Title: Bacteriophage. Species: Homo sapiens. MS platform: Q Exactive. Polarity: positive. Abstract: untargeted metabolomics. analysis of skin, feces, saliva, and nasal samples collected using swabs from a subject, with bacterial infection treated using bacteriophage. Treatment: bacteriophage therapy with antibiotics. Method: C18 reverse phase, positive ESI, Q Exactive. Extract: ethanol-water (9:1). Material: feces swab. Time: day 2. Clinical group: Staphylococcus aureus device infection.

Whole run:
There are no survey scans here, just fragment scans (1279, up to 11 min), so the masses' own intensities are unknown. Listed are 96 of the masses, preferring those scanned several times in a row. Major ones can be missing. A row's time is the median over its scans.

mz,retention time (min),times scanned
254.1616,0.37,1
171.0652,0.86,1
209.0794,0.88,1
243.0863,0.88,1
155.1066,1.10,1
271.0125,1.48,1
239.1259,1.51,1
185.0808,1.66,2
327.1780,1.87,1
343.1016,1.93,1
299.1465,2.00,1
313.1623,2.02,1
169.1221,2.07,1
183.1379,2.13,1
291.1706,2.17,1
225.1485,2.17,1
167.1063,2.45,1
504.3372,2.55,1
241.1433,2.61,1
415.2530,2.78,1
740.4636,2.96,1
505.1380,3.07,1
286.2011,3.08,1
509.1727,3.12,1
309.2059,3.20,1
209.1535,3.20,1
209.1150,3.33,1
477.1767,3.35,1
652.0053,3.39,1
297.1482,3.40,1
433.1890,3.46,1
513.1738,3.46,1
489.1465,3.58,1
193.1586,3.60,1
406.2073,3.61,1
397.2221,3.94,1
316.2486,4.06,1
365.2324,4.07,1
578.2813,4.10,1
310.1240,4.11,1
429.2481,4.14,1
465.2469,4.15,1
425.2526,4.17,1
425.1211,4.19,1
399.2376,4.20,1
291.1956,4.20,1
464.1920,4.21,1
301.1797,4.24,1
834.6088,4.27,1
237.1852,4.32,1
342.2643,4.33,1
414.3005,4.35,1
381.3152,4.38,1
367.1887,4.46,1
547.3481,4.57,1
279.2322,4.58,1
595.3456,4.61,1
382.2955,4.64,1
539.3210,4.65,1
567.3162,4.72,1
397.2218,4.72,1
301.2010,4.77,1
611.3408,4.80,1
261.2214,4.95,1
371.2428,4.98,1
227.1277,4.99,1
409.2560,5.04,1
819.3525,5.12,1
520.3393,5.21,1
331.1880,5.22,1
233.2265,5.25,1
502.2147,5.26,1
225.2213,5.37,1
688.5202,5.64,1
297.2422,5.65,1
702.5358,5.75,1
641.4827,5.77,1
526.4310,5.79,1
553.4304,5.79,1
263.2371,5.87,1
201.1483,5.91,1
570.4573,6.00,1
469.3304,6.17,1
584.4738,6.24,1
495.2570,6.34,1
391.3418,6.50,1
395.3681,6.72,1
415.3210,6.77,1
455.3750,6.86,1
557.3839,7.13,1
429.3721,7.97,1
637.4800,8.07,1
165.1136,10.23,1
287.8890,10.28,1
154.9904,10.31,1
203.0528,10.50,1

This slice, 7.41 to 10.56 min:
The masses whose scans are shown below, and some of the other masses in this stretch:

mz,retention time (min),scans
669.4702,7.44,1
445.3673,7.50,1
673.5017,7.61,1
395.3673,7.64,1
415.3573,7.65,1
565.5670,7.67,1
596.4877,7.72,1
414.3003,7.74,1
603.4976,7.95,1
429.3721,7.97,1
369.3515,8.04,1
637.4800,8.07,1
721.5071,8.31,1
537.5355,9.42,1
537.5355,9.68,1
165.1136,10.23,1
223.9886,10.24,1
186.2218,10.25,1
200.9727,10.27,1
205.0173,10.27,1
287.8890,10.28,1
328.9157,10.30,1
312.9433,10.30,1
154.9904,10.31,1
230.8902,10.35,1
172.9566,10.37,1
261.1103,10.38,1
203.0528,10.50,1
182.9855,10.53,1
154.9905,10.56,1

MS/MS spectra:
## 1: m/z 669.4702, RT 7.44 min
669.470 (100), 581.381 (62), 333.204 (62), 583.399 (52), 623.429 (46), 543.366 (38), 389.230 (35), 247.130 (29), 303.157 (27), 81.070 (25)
Ranked ion formulas (unconfirmed): C39H66NaO7+, score 0.37. Mass differences fit C2H6O to 623.429. By mass alone: 81.070 C6H9+.

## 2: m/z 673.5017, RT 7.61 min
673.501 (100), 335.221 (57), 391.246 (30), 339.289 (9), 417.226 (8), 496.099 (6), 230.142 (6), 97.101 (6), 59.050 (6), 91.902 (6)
Ion formula probably C39H70NaO7+.
Peak formulas, by exact mass:
- 59.050: C3H7O+
- 97.101: C7H13+
- 335.221: C18H32NaO4+
- 339.289: C21H39O3+
- 391.246: C21H36NaO5+
- 417.226: C22H34NaO6+
- 673.501: C39H70NaO7+ precursor

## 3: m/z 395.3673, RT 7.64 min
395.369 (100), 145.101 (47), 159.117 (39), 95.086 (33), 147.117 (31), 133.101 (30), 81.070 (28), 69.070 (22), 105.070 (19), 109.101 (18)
Likely formula C29H50O2 ([M+H-2H2O]+, ion C29H47+). Confidence 0.84. Class: Steroids and steroid derivatives.
Peak formulas, by exact mass:
- 69.070: C5H9+
- 81.070: C6H9+
- 95.086: C7H11+
- 105.070: C8H9+
- 109.101: C8H13+
- 133.101: C10H13+
- 145.101: C11H13+
- 147.117: C11H15+
- 159.117: C12H15+
- 395.369: C29H47+ precursor

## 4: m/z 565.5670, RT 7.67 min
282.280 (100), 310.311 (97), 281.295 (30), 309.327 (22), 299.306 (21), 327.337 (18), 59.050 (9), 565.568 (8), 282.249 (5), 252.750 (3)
Likely N-[2-(hexadecanoylamino)ethyl]octadecanamide, CCCCCCCCCCCCCCCCCC(=O)NCCNC(=O)CCCCCCCCCCCCCCC or a close isomer (C36H72N2O2, [M+H]+). Confidence 0.73. Class: Fatty Acyls.
Peak formulas, by exact mass:
- 59.050: C3H7O+
- 281.295: C18H37N2+
- 282.280: C18H36NO+
- 299.306: C18H39N2O+
- 309.327: C20H41N2+
- 310.311: C20H40NO+
- 327.337: C20H43N2O+
- 565.568: C36H73N2O2+ precursor

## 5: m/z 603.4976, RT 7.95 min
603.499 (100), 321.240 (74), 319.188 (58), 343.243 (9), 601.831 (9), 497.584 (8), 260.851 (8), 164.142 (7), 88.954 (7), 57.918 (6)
Ion formula probably C36H68NaO5+. A better scan would help confirm this. Confidence 0.79.
Peak formulas, by exact mass:
- 319.188: C17H28NaO4+
- 321.240: C18H34NaO3+
- 603.499: C36H68NaO5+ precursor

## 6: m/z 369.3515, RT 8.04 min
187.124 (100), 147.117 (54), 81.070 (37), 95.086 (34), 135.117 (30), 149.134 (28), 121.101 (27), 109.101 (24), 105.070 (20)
Ion formula probably C27H45+. Confidence 0.84.
Peak formulas, by exact mass:
- 81.070: C6H9+
- 95.086: C7H11+
- 105.070: C8H9+
- 109.101: C8H13+
- 121.101: C9H13+
- 135.117: C10H15+
- 147.117: C11H15+

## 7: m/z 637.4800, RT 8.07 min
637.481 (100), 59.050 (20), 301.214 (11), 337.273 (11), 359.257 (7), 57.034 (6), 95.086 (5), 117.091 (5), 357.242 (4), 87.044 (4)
Ion formula probably C39H66NaO5+.
Peak formulas, by exact mass:
- 57.034: C3H5O+
- 59.050: C3H7O+
- 87.044: C4H7O2+
- 95.086: C7H11+
- 117.091: C6H13O2+
- 301.214: C18H30NaO2+
- 337.273: C21H37O3+
- 357.242: C23H33O3+
- 359.257: C21H36NaO3+
- 637.481: C39H66NaO5+ precursor

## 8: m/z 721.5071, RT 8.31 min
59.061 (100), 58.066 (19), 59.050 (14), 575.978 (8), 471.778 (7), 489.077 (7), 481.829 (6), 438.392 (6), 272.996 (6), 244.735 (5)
By mass alone: 59.061 C2H7N2+, 59.050 C3H7O+, 58.066 C3H8N+.

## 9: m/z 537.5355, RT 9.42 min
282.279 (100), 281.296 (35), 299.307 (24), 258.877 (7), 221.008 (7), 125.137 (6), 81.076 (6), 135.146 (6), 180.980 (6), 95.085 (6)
Likely N-[2-(hexadecanoylamino)ethyl]hexadecanamide, CCCCCCCCCCCCCCCC(=O)NCCNC(=O)CCCCCCCCCCCCCCC or a close isomer (C34H68N2O2, [M+H]+). Confidence 0.71. Class: Fatty Acyls.
Peak formulas, by exact mass:
- 95.085: C7H11+
- 281.296: C18H37N2+
- 282.279: C18H36NO+
- 299.307: C18H39N2O+

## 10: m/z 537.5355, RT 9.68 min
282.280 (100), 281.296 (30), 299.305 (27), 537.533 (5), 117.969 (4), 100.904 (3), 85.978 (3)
Likely N-[2-(hexadecanoylamino)ethyl]hexadecanamide, CCCCCCCCCCCCCCCC(=O)NCCNC(=O)CCCCCCCCCCCCCCC or a close isomer (C34H68N2O2, [M+H]+). Confidence 0.73.
Peak formulas, by exact mass:
- 281.296: C18H37N2+
- 282.280: C18H36NO+
- 299.305: C18H39N2O+
- 537.533: C34H69N2O2+ precursor

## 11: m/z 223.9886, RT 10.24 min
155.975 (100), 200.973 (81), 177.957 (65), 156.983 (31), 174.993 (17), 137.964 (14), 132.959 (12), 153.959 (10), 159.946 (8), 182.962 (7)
Reads as inorganic or metal-containing ion. Confidence 0.80.

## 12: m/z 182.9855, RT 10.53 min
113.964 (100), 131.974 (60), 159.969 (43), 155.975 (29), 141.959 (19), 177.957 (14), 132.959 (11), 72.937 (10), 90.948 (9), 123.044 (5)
Reads as inorganic or metal-containing ion. Confidence 0.80.

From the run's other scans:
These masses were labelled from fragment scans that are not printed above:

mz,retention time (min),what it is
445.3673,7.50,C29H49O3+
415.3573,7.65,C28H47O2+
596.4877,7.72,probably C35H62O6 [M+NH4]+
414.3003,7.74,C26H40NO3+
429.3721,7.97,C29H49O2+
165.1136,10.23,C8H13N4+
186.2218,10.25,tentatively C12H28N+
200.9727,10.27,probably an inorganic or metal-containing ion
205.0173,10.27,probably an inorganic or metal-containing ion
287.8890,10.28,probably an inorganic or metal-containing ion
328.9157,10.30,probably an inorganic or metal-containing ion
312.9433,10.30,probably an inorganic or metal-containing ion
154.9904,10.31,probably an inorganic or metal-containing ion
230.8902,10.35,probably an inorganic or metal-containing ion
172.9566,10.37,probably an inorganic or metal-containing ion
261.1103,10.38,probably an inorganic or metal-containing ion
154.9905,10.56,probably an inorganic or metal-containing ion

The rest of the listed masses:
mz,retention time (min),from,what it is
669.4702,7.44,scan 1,unknown
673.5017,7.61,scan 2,tentatively C39H70NaO7+
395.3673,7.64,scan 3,probably C29H50O2 [M+H-2H2O]+
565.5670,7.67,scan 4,"likely N-[2-(hexadecanoylamino)ethyl]octadecanamide or an isomer, C36H72N2O2 [M+H]+, usually a lab contaminant"
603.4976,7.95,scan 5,tentatively C36H68NaO5+
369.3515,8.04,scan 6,tentatively C27H45+
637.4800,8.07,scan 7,tentatively C39H66NaO5+
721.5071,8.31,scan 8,unknown
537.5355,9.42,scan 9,"likely N-[2-(hexadecanoylamino)ethyl]hexadecanamide or an isomer, C34H68N2O2 [M+H]+, usually a lab contaminant"
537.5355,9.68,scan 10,"likely N-[2-(hexadecanoylamino)ethyl]hexadecanamide or an isomer, C34H68N2O2 [M+H]+, usually a lab contaminant"
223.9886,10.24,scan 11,probably an inorganic or metal-containing ion
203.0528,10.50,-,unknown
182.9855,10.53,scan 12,probably an inorganic or metal-containing ion